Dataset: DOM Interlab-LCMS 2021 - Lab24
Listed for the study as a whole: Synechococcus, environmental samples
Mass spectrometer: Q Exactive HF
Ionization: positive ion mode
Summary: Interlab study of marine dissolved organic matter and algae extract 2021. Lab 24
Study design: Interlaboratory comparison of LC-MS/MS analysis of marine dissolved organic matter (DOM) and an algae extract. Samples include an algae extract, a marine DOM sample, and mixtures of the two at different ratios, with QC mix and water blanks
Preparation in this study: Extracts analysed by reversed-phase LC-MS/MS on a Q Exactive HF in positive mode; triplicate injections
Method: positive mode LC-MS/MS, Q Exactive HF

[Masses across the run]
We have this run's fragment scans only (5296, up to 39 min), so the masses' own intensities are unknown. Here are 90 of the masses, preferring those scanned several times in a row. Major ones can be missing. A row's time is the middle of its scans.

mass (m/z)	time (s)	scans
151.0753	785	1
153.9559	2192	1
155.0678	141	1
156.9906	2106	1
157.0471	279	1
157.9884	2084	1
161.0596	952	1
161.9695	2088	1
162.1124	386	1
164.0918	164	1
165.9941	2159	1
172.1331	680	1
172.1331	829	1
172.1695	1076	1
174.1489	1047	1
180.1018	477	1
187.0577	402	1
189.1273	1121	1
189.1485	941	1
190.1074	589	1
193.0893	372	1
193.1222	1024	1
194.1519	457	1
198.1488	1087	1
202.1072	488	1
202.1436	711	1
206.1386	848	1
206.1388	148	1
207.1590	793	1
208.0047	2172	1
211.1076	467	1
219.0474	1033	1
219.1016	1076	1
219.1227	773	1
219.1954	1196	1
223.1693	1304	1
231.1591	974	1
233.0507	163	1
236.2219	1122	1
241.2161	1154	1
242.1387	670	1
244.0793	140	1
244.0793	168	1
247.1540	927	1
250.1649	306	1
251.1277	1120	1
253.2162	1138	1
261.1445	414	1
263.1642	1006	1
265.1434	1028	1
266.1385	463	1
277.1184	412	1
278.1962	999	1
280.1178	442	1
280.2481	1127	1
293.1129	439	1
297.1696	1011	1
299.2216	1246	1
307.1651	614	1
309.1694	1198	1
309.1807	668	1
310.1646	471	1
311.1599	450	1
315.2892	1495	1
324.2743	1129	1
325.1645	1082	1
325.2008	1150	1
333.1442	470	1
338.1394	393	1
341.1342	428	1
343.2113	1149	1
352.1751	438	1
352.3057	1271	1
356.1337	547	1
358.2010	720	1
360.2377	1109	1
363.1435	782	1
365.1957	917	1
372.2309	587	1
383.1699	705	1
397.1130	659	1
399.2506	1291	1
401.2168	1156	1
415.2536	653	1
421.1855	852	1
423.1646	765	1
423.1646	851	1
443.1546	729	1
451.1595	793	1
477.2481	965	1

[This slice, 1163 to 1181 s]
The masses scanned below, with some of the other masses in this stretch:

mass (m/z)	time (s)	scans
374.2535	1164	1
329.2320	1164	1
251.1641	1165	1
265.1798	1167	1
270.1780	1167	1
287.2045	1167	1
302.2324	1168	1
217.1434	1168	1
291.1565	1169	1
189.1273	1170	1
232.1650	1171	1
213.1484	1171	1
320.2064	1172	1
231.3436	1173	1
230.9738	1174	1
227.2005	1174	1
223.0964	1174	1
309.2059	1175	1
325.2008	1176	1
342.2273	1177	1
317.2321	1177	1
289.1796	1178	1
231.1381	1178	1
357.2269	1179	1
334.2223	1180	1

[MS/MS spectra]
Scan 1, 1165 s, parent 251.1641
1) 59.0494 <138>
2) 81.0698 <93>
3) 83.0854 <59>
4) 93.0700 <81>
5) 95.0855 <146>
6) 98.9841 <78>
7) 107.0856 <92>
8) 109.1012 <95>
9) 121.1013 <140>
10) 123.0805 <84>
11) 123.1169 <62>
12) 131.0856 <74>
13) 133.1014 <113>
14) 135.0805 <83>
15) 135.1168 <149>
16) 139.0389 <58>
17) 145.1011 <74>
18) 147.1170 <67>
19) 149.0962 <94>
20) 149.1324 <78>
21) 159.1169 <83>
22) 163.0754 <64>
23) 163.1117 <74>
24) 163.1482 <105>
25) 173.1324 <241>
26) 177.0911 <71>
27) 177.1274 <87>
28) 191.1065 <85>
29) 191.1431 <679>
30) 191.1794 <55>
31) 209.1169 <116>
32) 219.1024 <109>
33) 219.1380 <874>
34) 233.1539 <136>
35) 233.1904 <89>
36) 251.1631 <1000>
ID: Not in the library, but it fragments like Methyl jasmonate (CCC=CCC1C(=O)CCC1CC(=O)OC) offset by +26.0157 = +C2H2. So [M+H]+ of C15H22O3. Treat the relationship as a lead only.
Peaks:
- 251.1631 C15H23O3+ precursor
- 233.1539 C15H21O2+ loss of H2O
- 219.1380 C14H19O2+ loss of CH4O
- 191.1431 C13H19O+ loss of C2H4O2
- 191.1065 C12H15O2+ loss of C3H8O
- 177.1274 C12H17O+ loss of C3H6O2
- 177.0911 C11H13O2+ loss of C4H10O
- 173.1324 C13H17+ loss of C2H6O3
- 163.0754 C10H11O2+ loss of C5H12O
- 159.1169 C12H15+ loss of C3H8O3
- 149.1324 C11H17+ loss of C4H6O3
- 149.0962 C10H13O+ loss of C5H10O2
- 147.1170 C11H15+ loss of C4H8O3
- 145.1011 C11H13+ loss of C4H10O3
- 135.1168 C10H15+ loss of C5H8O3
- 135.0805 C9H11O+ loss of C6H12O2
- 133.1014 C10H13+ loss of C5H10O3
- 131.0856 C10H11+ loss of C5H12O3
- 123.1169 C9H15+ loss of C6H8O3
- 123.0805 C8H11O+ loss of C7H12O2
- 121.1013 C9H13+ loss of C6H10O3
- 109.1012 C8H13+ loss of C7H10O3
- 107.0856 C8H11+ loss of C7H12O3
- 95.0855 C7H11+ loss of C8H12O3
- 93.0700 C7H9+ loss of C8H14O3
- 83.0854 C6H11+ loss of C9H12O3
- 81.0698 C6H9+ loss of C9H14O3

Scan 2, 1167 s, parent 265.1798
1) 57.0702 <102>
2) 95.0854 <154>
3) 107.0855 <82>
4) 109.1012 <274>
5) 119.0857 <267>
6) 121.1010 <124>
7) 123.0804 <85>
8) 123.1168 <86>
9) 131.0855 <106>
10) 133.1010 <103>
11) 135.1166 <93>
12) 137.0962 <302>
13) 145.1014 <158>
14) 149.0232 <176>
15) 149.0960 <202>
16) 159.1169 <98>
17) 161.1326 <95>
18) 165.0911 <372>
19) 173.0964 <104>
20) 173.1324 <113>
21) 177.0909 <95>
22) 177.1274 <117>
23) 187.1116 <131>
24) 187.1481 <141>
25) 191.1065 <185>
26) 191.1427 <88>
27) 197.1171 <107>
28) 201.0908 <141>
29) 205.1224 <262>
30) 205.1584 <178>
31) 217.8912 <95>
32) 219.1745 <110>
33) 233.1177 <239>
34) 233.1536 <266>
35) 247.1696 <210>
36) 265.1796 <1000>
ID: The ion is C16H25O3+.
Peaks:
- 265.1796 C16H25O3+ precursor
- 247.1696 C16H23O2+ loss of H2O
- 233.1536 C15H21O2+ loss of CH4O
- 219.1745 C15H23O+ loss of CH2O2
- 205.1584 C14H21O+ loss of C2H4O2
- 205.1224 C13H17O2+ loss of C3H8O
- 197.1171 C11H17O3+ loss of C5H8
- 191.1427 C13H19O+ loss of C3H6O2
- 191.1065 C12H15O2+ loss of C4H10O
- 187.1481 C14H19+ loss of C2H6O3
- 187.1116 C13H15O+
- 177.1274 C12H17O+ loss of C4H8O2
- 177.0909 C11H13O2+ loss of C5H12O
- 173.1324 C13H17+ loss of C3H8O3
- 165.0911 C10H13O2+ loss of C6H12O
- 161.1326 C12H17+ loss of C4H8O3
- 159.1169 C12H15+ loss of C4H10O3
- 149.0960 C10H13O+ loss of C6H12O2
- 145.1014 C11H13+ loss of C5H12O3
- 137.0962 C9H13O+ loss of C7H12O2
- 135.1166 C10H15+ loss of C6H10O3
- 133.1010 C10H13+ loss of C6H12O3
- 131.0855 C10H11+ loss of C6H14O3
- 123.1168 C9H15+ loss of C7H10O3
- 123.0804 C8H11O+ loss of C8H14O2
- 121.1010 C9H13+ loss of C7H12O3
- 119.0857 C9H11+ loss of C7H14O3
- 109.1012 C8H13+ loss of C8H12O3
- 107.0855 C8H11+ loss of C8H14O3
- 95.0854 C7H11+ loss of C9H14O3
- 57.0702 C4H9+

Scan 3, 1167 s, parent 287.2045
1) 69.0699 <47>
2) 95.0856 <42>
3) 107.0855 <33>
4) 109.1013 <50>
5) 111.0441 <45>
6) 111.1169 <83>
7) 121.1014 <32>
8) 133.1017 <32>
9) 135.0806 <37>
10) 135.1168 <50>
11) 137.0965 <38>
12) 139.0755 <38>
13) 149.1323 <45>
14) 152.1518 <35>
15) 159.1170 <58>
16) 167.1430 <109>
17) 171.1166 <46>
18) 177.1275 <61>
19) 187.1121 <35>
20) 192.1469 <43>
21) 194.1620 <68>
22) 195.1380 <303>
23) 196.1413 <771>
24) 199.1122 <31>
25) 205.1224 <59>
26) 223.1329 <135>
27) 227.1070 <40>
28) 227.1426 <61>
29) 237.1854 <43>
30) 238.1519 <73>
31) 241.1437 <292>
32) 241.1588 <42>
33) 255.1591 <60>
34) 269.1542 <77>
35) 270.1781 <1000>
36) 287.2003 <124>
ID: Neutral losses: NH3 to 270.1781, C3H9NO2 to 196.1413. Low-mass fragments fit 167.1430 C11H19O+, 111.1169 C8H15+, 109.1013 C8H13+.

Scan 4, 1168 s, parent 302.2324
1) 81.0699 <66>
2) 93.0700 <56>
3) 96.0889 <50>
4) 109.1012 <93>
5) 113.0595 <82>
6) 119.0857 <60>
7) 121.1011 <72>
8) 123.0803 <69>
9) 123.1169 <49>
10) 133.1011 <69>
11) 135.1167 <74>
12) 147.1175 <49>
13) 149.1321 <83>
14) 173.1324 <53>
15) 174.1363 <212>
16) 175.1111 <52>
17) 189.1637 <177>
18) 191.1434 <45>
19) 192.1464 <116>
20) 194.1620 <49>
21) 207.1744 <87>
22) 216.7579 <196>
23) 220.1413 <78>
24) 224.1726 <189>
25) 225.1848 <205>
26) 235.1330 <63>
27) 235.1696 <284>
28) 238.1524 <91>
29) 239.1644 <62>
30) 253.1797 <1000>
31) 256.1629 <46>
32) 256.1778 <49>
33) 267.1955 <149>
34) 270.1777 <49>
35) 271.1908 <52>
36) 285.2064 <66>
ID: Ion C16H32NO4+, likely [M+NH4]+ of C16H28O4; structure open.
Peaks:
- 285.2064 C16H29O4+ loss of NH3
- 271.1908 C15H27O4+ loss of CH5N
- 267.1955 C16H27O3+ loss of H2O + NH3
- 253.1797 C15H25O3+
- 239.1644 C14H23O3+
- 235.1696 C15H23O2+
- 225.1848 C14H25O2+ loss of C2H7NO2
- 207.1744 C14H23O+
- 191.1434 C13H19O+
- 189.1637 C14H21+
- 173.1324 C13H17+
- 149.1321 C11H17+
- 147.1175 C11H15+
- 135.1167 C10H15+
- 133.1011 C10H13+
- 123.1169 C9H15+ loss of C7H17NO4
- 123.0803 C8H11O+
- 121.1011 C9H13+
- 119.0857 C9H11+
- 113.0595 C6H9O2+ loss of C10H23NO2
- 109.1012 C8H13+ loss of C8H19NO4
- 93.0700 C7H9+
- 81.0699 C6H9+

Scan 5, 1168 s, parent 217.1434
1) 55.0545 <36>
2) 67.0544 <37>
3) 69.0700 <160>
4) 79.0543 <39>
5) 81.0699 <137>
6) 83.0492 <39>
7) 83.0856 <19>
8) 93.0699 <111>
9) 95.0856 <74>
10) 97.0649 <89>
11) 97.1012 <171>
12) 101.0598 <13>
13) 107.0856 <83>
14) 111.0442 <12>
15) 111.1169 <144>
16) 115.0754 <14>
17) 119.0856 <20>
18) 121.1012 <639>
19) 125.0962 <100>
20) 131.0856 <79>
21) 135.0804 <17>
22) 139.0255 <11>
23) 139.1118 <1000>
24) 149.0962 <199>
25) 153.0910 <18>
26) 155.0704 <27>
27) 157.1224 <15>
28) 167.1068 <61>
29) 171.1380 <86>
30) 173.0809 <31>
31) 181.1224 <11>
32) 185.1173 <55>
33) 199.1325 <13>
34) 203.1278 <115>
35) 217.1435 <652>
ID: Putatively 10-Methoxy-10-oxodecanoic acid (C11H20O4, [M+H]+): COC(=O)CCCCCCCCC(=O)O Shorthand FA 10:1;O2 methyl ester.
Peaks:
- 217.1435 C11H21O4+ precursor
- 203.1278 C10H19O4+ loss of CH2
- 185.1173 C10H17O3+ loss of CH4O
- 171.1380 C10H19O2+ loss of CH2O2
- 167.1068 C10H15O2+
- 149.0962 C10H13O+
- 139.1118 C9H15O+ loss of C2H6O3
- 131.0856 C10H11+
- 121.1012 C9H13+
- 119.0856 C9H11+
- 115.0754 C6H11O2+ loss of C5H10O2
- 111.1169 C8H15+ loss of C3H6O4
- 107.0856 C8H11+
- 97.1012 C7H13+ loss of C4H8O4
- 97.0649 C6H9O+ loss of C5H12O3
- 95.0856 C7H11+ loss of C4H10O4
- 93.0699 C7H9+
- 83.0856 C6H11+ loss of C5H10O4
- 83.0492 C5H7O+ loss of C6H14O3
- 81.0699 C6H9+ loss of C5H12O4
- 79.0543 C6H7+
- 69.0700 C5H9+ loss of C6H12O4
- 67.0544 C5H7+ loss of C6H14O4
- 55.0545 C4H7+ loss of C7H14O4

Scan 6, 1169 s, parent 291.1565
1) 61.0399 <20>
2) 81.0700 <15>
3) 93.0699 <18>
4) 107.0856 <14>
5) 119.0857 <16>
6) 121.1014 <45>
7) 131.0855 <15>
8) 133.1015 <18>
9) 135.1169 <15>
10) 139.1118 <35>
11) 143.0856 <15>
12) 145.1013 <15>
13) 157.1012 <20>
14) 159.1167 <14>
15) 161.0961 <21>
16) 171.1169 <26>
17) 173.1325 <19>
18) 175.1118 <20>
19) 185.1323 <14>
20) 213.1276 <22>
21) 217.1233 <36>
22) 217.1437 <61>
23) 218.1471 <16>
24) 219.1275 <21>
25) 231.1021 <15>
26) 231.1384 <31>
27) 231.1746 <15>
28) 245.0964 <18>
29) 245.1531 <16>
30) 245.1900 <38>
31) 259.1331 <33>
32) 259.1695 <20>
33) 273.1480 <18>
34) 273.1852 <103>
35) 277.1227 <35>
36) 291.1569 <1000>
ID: The ion is C15H24NaO4+. This ion alone may not settle the call.
Peaks:
- 291.1569 C15H24NaO4+ precursor
- 231.1384 C15H19O2+
- 217.1437 C11H21O4+ loss of C4H3Na
- 217.1233 C14H17O2+
- 213.1276 C15H17O+
- 185.1323 C14H17+
- 175.1118 C12H15O+
- 173.1325 C13H17+
- 171.1169 C13H15+
- 161.0961 C11H13O+
- 159.1167 C12H15+
- 157.1012 C12H13+
- 145.1013 C11H13+
- 143.0856 C11H11+
- 139.1118 C9H15O+ loss of C6H9NaO3
- 135.1169 C10H15+ loss of C5H9NaO4
- 133.1015 C10H13+ loss of C5H11NaO4
- 131.0855 C10H11+
- 121.1014 C9H13+ loss of C6H11NaO4
- 119.0857 C9H11+ loss of C6H13NaO4
- 107.0856 C8H11+ loss of C7H13NaO4
- 93.0699 C7H9+ loss of C8H15NaO4
- 81.0700 C6H9+

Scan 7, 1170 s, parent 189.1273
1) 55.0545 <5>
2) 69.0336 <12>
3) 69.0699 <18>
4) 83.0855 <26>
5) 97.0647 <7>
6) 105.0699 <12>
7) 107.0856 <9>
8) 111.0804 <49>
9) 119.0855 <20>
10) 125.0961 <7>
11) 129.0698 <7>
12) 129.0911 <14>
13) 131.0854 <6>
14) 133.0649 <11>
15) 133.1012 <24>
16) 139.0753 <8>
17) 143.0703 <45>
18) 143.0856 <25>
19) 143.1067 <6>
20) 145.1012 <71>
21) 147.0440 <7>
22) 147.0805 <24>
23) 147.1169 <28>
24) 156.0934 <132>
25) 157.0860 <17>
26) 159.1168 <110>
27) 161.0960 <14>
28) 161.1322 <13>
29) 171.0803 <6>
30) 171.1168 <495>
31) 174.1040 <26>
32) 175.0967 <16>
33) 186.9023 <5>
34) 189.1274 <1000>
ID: The ion is C13H17O+.
Peaks:
- 189.1274 C13H17O+ precursor
- 171.1168 C13H15+ loss of H2O
- 159.1168 C12H15+ loss of CH2O
- 156.0934 C12H12+•
- 147.1169 C11H15+ loss of C2H2O
- 147.0805 C10H11O+ loss of C3H6
- 145.1012 C11H13+ loss of C2H4O
- 143.0856 C11H11+ loss of C2H6O
- 133.1012 C10H13+ loss of C3H4O
- 119.0855 C9H11+ loss of C4H6O
- 111.0804 C7H11O+ loss of C6H6
- 83.0855 C6H11+ loss of C7H6O

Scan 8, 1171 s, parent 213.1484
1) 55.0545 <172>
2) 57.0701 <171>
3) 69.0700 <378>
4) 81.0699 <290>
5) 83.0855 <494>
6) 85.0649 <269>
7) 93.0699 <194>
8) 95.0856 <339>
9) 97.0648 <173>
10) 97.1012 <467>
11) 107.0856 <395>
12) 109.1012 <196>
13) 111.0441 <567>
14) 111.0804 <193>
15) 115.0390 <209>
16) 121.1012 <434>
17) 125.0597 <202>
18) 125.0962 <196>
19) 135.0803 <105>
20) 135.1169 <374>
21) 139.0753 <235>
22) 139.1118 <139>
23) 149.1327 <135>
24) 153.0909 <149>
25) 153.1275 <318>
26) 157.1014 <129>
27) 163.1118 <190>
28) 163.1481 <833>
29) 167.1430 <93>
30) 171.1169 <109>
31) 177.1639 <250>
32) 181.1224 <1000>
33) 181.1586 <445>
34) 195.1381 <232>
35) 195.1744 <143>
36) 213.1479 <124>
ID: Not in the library, but it fragments like 5-Dodecanolide (CCCCCCCC1CCCC(=O)O1) offset by +13.9793 = +O -H2. Formula C12H20O3, [M+H]+. The scaffold is a hypothesis.
Peaks:
- 213.1479 C12H21O3+ precursor
- 195.1381 C12H19O2+ loss of H2O
- 181.1224 C11H17O2+ loss of CH4O
- 163.1118 C11H15O+
- 153.1275 C10H17O+ loss of C2H4O2
- 153.0909 C9H13O2+ loss of C3H8O
- 139.1118 C9H15O+ loss of C3H6O2
- 139.0753 C8H11O2+ loss of C4H10O
- 135.1169 C10H15+ loss of C2H6O3
- 135.0803 C9H11O+
- 125.0962 C8H13O+ loss of C4H8O2
- 125.0597 C7H9O2+ loss of C5H12O
- 121.1012 C9H13+ loss of C3H8O3
- 115.0390 C5H7O3+ loss of C7H14
- 111.0804 C7H11O+ loss of C5H10O2
- 111.0441 C6H7O2+ loss of C6H14O
- 109.1012 C8H13+ loss of C4H8O3
- 107.0856 C8H11+ loss of C4H10O3
- 97.1012 C7H13+ loss of C5H8O3
- 97.0648 C6H9O+ loss of C6H12O2
- 95.0856 C7H11+ loss of C5H10O3
- 93.0699 C7H9+ loss of C5H12O3
- 85.0649 C5H9O+ loss of C7H12O2
- 83.0855 C6H11+ loss of C6H10O3
- 81.0699 C6H9+ loss of C6H12O3
- 69.0700 C5H9+ loss of C7H12O3
- 57.0701 C4H9+ loss of C8H12O3
- 55.0545 C4H7+ loss of C8H14O3

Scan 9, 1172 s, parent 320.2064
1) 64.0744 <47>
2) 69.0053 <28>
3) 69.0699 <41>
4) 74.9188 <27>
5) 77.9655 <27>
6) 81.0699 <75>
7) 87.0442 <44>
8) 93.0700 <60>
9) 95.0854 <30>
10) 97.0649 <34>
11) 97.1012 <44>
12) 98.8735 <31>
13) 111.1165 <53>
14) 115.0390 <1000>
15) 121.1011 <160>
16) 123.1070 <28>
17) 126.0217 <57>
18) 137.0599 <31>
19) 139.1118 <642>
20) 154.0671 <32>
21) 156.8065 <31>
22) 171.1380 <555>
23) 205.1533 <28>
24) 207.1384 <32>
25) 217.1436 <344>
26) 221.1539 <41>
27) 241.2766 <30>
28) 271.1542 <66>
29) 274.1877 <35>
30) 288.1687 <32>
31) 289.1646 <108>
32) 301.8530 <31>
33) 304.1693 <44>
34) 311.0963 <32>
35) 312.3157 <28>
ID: Ion C15H30NO6+, likely [M+NH4]+ of C15H26O6; structure open.
Peaks:
- 289.1646 C14H25O6+ loss of CH5N
- 271.1542 C14H23O5+
- 221.1539 C14H21O2+
- 217.1436 C11H21O4+ loss of C4H9NO2
- 171.1380 C10H19O2+ loss of C5H11NO4
- 139.1118 C9H15O+ loss of C6H15NO5
- 121.1011 C9H13+
- 115.0390 C5H7O3+
- 111.1165 C8H15+
- 97.1012 C7H13+
- 93.0700 C7H9+
- 87.0442 C4H7O2+
- 81.0699 C6H9+
- 69.0699 C5H9+

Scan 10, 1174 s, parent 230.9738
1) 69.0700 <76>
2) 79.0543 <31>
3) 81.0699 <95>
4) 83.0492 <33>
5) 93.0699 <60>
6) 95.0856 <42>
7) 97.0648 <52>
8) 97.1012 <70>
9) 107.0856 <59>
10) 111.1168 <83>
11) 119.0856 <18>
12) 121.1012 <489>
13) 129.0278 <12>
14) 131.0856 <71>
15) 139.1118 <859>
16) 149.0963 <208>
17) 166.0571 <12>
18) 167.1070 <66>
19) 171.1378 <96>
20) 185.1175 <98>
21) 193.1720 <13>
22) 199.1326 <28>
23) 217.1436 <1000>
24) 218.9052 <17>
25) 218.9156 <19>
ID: Unknown.

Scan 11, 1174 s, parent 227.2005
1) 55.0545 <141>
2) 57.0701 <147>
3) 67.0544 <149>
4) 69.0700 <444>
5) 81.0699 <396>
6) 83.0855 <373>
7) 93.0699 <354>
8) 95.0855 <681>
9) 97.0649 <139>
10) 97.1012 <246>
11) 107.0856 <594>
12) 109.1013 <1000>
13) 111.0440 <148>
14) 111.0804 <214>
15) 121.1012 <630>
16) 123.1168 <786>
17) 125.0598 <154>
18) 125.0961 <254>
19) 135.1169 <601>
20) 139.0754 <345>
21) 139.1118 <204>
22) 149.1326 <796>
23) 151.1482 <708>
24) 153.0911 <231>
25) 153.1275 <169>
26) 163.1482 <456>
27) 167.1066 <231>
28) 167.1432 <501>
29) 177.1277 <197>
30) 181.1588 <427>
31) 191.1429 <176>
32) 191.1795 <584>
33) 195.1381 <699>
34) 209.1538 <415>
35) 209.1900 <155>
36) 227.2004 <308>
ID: Ion C14H27O2+, likely [M+H]+ of C14H26O2; structure open.
Peaks:
- 227.2004 C14H27O2+ precursor
- 209.1900 C14H25O+ loss of H2O
- 191.1795 C14H23+ loss of 2 H2O
- 181.1588 C12H21O+ loss of C2H6O
- 167.1432 C11H19O+ loss of C3H8O
- 163.1482 C12H19+
- 153.1275 C10H17O+ loss of C4H10O
- 151.1482 C11H19+ loss of C3H8O2
- 149.1326 C11H17+
- 139.1118 C9H15O+ loss of C5H12O
- 125.0961 C8H13O+ loss of C6H14O
- 123.1168 C9H15+ loss of C5H12O2
- 121.1012 C9H13+
- 111.0804 C7H11O+ loss of C7H16O
- 109.1013 C8H13+ loss of C6H14O2
- 107.0856 C8H11+
- 97.1012 C7H13+ loss of C7H14O2
- 97.0649 C6H9O+ loss of C8H18O
- 95.0855 C7H11+ loss of C7H16O2
- 93.0699 C7H9+
- 83.0855 C6H11+ loss of C8H16O2
- 81.0699 C6H9+ loss of C8H18O2
- 69.0700 C5H9+ loss of C9H18O2
- 67.0544 C5H7+ loss of C9H20O2
- 57.0701 C4H9+ loss of C10H18O2
- 55.0545 C4H7+ loss of C10H20O2

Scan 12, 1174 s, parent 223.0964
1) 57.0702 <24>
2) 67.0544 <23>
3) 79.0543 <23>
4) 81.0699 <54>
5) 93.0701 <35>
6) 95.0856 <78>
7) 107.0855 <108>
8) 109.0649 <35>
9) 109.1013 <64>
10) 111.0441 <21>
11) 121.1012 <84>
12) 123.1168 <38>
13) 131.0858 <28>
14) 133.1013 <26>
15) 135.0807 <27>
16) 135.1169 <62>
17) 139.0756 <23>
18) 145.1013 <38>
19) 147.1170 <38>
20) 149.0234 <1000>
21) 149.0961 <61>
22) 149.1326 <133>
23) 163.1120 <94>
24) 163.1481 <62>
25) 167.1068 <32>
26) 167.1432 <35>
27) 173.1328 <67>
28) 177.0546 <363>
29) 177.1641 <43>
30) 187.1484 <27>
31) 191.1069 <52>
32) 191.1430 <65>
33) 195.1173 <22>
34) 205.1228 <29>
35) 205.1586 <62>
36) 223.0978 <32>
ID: [M+H]+ of C12H14O4; probably Diethyl phthalate, CCOC(=O)c1ccccc1C(=O)OCC or a near isomer.
Candidates for C12H14O4 [M+H]+, with the chance of each:
- Diethyl phthalate, CCOC(=O)c1ccccc1C(=O)OCC 0.41
- something else 0.59
Peaks:
- 223.0978 C12H15O4+ precursor
- 177.0546 C10H9O3+ loss of C2H6O
- 149.0961 C10H13O+ loss of C2H2O3
- 149.0234 C8H5O3+ loss of C4H10O
- 135.1169 C10H15+ loss of C2O4
- 121.1012 C9H13+ loss of C3H2O4
- 109.1013 C8H13+ loss of C4H2O4
- 107.0855 C8H11+ loss of C4H4O4
- 95.0856 C7H11+ loss of C5H4O4
- 81.0699 C6H9+ loss of C6H6O4

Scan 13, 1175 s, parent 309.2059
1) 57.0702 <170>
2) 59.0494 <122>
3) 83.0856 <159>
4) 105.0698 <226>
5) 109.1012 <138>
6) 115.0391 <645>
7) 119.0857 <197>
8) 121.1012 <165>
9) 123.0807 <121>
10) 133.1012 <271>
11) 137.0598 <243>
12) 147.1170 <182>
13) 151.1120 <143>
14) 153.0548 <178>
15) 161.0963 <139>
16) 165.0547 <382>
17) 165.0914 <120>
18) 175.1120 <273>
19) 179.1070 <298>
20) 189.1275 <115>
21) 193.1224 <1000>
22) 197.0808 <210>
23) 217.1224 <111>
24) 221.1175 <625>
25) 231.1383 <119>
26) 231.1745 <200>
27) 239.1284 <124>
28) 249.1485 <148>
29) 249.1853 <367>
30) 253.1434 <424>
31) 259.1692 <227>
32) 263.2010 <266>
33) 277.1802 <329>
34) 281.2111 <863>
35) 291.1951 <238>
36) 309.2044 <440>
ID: The ion is C18H29O4+.
Peaks:
- 309.2044 C18H29O4+ precursor
- 291.1951 C18H27O3+ loss of H2O
- 281.2111 C17H29O3+ loss of CO
- 277.1802 C17H25O3+ loss of CH4O
- 263.2010 C17H27O2+ loss of CH2O2
- 259.1692 C17H23O2+
- 253.1434 C14H21O4+ loss of C4H8
- 249.1853 C16H25O2+ loss of C2H4O2
- 249.1485 C15H21O3+ loss of C3H8O
- 239.1284 C13H19O4+ loss of C5H10
- 231.1745 C16H23O+ loss of C2H6O3
- 231.1383 C15H19O2+
- 221.1175 C13H17O3+ loss of C5H12O
- 197.0808 C10H13O4+ loss of C8H16
- 193.1224 C12H17O2+ loss of C6H12O2
- 189.1275 C13H17O+ loss of C5H12O3
- 179.1070 C11H15O2+ loss of C7H14O2
- 175.1120 C12H15O+ loss of C6H14O3
- 165.0914 C10H13O2+ loss of C8H16O2
- 165.0547 C9H9O3+ loss of C9H20O
- 161.0963 C11H13O+ loss of C7H16O3
- 153.0548 C8H9O3+ loss of C10H20O
- 151.1120 C10H15O+ loss of C8H14O3
- 147.1170 C11H15+ loss of C7H14O4
- 137.0598 C8H9O2+ loss of C10H20O2
- 133.1012 C10H13+ loss of C8H16O4
- 123.0807 C8H11O+ loss of C10H18O3
- 121.1012 C9H13+ loss of C9H16O4
- 119.0857 C9H11+ loss of C9H18O4
- 115.0391 C5H7O3+ loss of C13H22O
- 109.1012 C8H13+
- 105.0698 C8H9+
- 83.0856 C6H11+
- 59.0494 C3H7O+
- 57.0702 C4H9+

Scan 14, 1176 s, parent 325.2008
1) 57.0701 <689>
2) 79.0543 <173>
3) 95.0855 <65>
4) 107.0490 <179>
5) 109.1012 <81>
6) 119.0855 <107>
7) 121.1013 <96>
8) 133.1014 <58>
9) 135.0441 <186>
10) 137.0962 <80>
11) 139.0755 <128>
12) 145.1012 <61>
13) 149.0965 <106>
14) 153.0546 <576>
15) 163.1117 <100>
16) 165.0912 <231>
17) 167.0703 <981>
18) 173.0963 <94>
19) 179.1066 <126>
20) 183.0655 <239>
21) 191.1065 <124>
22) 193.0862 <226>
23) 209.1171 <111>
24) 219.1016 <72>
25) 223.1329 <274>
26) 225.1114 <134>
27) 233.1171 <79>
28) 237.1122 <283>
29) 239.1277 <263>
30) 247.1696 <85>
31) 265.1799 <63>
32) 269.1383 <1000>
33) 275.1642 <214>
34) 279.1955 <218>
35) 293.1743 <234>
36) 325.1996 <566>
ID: The ion is C18H29O5+.
Peaks:
- 325.1996 C18H29O5+ precursor
- 293.1743 C17H25O4+ loss of CH4O
- 279.1955 C17H27O3+ loss of CH2O2
- 275.1642 C17H23O3+
- 269.1383 C14H21O5+ loss of C4H8
- 265.1799 C16H25O3+ loss of C2H4O2
- 247.1696 C16H23O2+ loss of C2H6O3
- 239.1277 C13H19O4+ loss of C5H10O
- 237.1122 C13H17O4+ loss of C5H12O
- 225.1114 C12H17O4+ loss of C6H12O
- 223.1329 C13H19O3+ loss of C5H10O2
- 209.1171 C12H17O3+ loss of C6H12O2
- 193.0862 C11H13O3+ loss of C7H16O2
- 191.1065 C12H15O2+ loss of C6H14O3
- 183.0655 C9H11O4+ loss of C9H18O
- 179.1066 C11H15O2+ loss of C7H14O3
- 173.0963 C12H13O+
- 167.0703 C9H11O3+ loss of C9H18O2
- 165.0912 C10H13O2+ loss of C8H16O3
- 163.1117 C11H15O+ loss of C7H14O4
- 153.0546 C8H9O3+ loss of C10H20O2
- 149.0965 C10H13O+ loss of C8H16O4
- 145.1012 C11H13+ loss of C7H16O5
- 139.0755 C8H11O2+ loss of C10H18O3
- 137.0962 C9H13O+ loss of C9H16O4
- 135.0441 C8H7O2+ loss of C10H22O3
- 133.1014 C10H13+ loss of C8H16O5
- 121.1013 C9H13+
- 119.0855 C9H11+
- 109.1012 C8H13+
- 107.0490 C7H7O+
- 95.0855 C7H11+
- 79.0543 C6H7+
- 57.0701 C4H9+

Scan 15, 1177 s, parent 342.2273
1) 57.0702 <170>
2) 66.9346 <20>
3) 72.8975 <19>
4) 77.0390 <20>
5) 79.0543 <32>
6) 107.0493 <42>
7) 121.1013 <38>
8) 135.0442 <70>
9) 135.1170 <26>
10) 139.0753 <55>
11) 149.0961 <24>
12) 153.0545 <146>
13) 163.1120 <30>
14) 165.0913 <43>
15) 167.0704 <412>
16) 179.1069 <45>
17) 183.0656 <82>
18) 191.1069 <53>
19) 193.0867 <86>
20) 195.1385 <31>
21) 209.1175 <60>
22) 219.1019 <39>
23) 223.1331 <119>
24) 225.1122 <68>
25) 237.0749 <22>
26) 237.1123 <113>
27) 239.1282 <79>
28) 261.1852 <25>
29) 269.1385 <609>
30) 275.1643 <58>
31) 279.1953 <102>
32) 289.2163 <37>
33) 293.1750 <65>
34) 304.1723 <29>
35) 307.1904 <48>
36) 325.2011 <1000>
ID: Ion C18H32NO5+, likely [M+NH4]+ of C18H28O5; structure open.
Peaks:
- 325.2011 C18H29O5+ loss of NH3
- 307.1904 C18H27O4+ loss of H2O + NH3
- 293.1750 C17H25O4+
- 279.1953 C17H27O3+ loss of CH5NO2
- 275.1643 C17H23O3+
- 269.1385 C14H21O5+ loss of C4H11N
- 239.1282 C13H19O4+ loss of C5H13NO
- 225.1122 C12H17O4+ loss of C6H15NO
- 223.1331 C13H19O3+ loss of C5H13NO2
- 209.1175 C12H17O3+ loss of C6H15NO2
- 183.0656 C9H11O4+ loss of C9H21NO
- 179.1069 C11H15O2+ loss of C7H17NO3
- 167.0704 C9H11O3+ loss of C9H21NO2
- 165.0913 C10H13O2+ loss of C8H19NO3
- 153.0545 C8H9O3+ loss of C10H23NO2
- 139.0753 C8H11O2+
- 135.0442 C8H7O2+
- 107.0493 C7H7O+
- 57.0702 C4H9+

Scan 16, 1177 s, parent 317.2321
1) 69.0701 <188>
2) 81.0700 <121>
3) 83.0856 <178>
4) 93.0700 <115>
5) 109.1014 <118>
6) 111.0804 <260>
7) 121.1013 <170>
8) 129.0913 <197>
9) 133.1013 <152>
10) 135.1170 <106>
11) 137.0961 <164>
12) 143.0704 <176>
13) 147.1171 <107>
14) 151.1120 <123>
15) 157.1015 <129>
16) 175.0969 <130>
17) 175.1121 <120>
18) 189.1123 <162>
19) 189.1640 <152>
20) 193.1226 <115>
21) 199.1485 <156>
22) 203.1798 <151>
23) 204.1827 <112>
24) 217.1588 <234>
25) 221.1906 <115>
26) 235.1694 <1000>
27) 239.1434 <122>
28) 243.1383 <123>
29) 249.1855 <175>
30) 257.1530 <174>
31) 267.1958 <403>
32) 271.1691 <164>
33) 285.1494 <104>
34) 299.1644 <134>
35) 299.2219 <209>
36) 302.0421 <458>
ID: Ion C17H33O5+, likely [M+H]+ of C17H32O5; structure open.
Peaks:
- 299.2219 C17H31O4+ loss of H2O
- 267.1958 C16H27O3+
- 249.1855 C16H25O2+
- 235.1694 C15H23O2+
- 221.1906 C15H25O+
- 217.1588 C15H21O+
- 203.1798 C15H23+
- 199.1485 C15H19+
- 189.1640 C14H21+
- 189.1123 C9H17O4+ loss of C8H16O
- 175.0969 C8H15O4+ loss of C9H18O
- 157.1015 C12H13+
- 151.1120 C10H15O+
- 147.1171 C11H15+
- 143.0704 C7H11O3+ loss of C10H22O2
- 137.0961 C9H13O+
- 135.1170 C10H15+
- 133.1013 C10H13+
- 129.0913 C7H13O2+ loss of C10H20O3
- 121.1013 C9H13+
- 111.0804 C7H11O+
- 109.1014 C8H13+
- 93.0700 C7H9+
- 83.0856 C6H11+
- 81.0700 C6H9+
- 69.0701 C5H9+

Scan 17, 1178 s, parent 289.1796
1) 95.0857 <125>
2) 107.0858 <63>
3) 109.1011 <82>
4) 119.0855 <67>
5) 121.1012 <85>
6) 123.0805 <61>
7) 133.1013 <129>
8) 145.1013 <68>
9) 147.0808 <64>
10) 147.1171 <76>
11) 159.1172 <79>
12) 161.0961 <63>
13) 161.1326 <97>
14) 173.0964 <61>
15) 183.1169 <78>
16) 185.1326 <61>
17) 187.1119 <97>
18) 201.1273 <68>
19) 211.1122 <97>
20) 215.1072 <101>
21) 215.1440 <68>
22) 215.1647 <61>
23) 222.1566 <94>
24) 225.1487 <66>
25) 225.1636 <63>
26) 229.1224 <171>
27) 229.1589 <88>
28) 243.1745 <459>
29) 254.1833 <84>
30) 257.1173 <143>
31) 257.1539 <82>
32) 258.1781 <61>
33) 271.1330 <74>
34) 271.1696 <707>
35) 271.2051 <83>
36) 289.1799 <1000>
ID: The ion is C18H25O3+.
Peaks:
- 289.1799 C18H25O3+ precursor
- 271.1696 C18H23O2+ loss of H2O
- 257.1539 C17H21O2+ loss of CH4O
- 243.1745 C17H23O+ loss of CH2O2
- 229.1589 C16H21O+ loss of C2H4O2
- 229.1224 C15H17O2+ loss of C3H8O
- 225.1636 C17H21+ loss of CH2O2 + H2O
- 225.1487 C13H21O3+ loss of C5H4
- 215.1440 C15H19O+ loss of C3H6O2
- 215.1072 C14H15O2+ loss of C4H10O
- 211.1122 C15H15O+
- 201.1273 C14H17O+ loss of C4H8O2
- 187.1119 C13H15O+ loss of C5H10O2
- 185.1326 C14H17+ loss of C4H8O3
- 183.1169 C14H15+ loss of C4H10O3
- 173.0964 C12H13O+ loss of C6H12O2
- 161.1326 C12H17+ loss of C6H8O3
- 161.0961 C11H13O+ loss of C7H12O2
- 159.1172 C12H15+ loss of C6H10O3
- 147.1171 C11H15+ loss of C7H10O3
- 147.0808 C10H11O+ loss of C8H14O2
- 145.1013 C11H13+ loss of C7H12O3
- 133.1013 C10H13+ loss of C8H12O3
- 123.0805 C8H11O+ loss of C10H14O2
- 121.1012 C9H13+ loss of C9H12O3
- 119.0855 C9H11+ loss of C9H14O3
- 109.1011 C8H13+ loss of C10H12O3
- 107.0858 C8H11+ loss of C10H14O3
- 95.0857 C7H11+ loss of C11H14O3

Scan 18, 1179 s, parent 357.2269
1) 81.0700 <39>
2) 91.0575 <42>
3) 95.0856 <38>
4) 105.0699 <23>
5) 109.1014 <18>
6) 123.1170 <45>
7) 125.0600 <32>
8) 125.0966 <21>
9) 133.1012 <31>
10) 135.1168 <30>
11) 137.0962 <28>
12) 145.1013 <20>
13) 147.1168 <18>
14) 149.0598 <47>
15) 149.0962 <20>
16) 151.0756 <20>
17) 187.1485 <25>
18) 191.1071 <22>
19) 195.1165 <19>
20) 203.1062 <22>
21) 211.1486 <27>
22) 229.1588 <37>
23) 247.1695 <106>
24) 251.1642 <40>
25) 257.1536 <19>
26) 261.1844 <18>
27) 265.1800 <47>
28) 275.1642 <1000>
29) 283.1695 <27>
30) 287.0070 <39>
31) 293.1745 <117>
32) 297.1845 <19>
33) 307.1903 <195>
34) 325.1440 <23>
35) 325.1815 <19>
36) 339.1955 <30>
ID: Ion C19H33O6+, likely [M+H]+ of C19H32O6; structure open.
Peaks:
- 307.1903 C18H27O4+
- 293.1745 C17H25O4+
- 275.1642 C17H23O3+
- 265.1800 C16H25O3+ loss of C3H8O3
- 251.1642 C15H23O3+ loss of C4H10O3
- 247.1695 C16H23O2+
- 149.0598 C9H9O2+
- 123.1170 C9H15+

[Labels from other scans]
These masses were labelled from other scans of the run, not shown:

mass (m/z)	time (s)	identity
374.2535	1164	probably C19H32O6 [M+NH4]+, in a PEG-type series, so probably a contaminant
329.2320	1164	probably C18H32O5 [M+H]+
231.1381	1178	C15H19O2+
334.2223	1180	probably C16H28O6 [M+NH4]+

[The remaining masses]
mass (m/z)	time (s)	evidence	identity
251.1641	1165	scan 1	probably C15H22O3 [M+H]+
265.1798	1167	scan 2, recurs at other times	C16H25O3+ (perhaps background, or a peak's tail)
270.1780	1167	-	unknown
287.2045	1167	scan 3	unknown
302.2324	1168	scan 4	probably C16H28O4 [M+NH4]+
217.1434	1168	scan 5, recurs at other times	putatively 10-Methoxy-10-oxodecanoic acid, C11H20O4 [M+H]+, usually a lab contaminant (perhaps background, or a peak's tail)
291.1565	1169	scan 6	probably C15H24NaO4+
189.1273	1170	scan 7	C13H17O+
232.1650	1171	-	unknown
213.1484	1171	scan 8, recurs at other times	probably C12H20O3 [M+H]+ (perhaps background, or a peak's tail)
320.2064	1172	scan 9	probably C15H26O6 [M+NH4]+
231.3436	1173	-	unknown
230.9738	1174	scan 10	unknown
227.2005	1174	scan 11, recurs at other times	probably C14H26O2 [M+H]+ (perhaps background, or a peak's tail)
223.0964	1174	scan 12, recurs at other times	likely Diethyl phthalate or an isomer, C12H14O4 [M+H]+, usually a lab contaminant (perhaps background, or a peak's tail)
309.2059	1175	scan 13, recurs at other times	C18H29O4+ (perhaps background, or a peak's tail)
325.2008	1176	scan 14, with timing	probably [M+H]+ of the molecule that gives 342.2273 (C18H28O5)
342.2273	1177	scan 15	probably C18H28O5 [M+NH4]+
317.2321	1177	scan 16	probably C17H32O5 [M+H]+
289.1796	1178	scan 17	C18H25O3+
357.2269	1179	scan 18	probably C19H32O6 [M+H]+

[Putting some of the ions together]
- At 1177 s, 2 masses probably come from one molecule, C18H28O5: 342.2273 [M+NH4]+ and 325.2008 [M+H]+.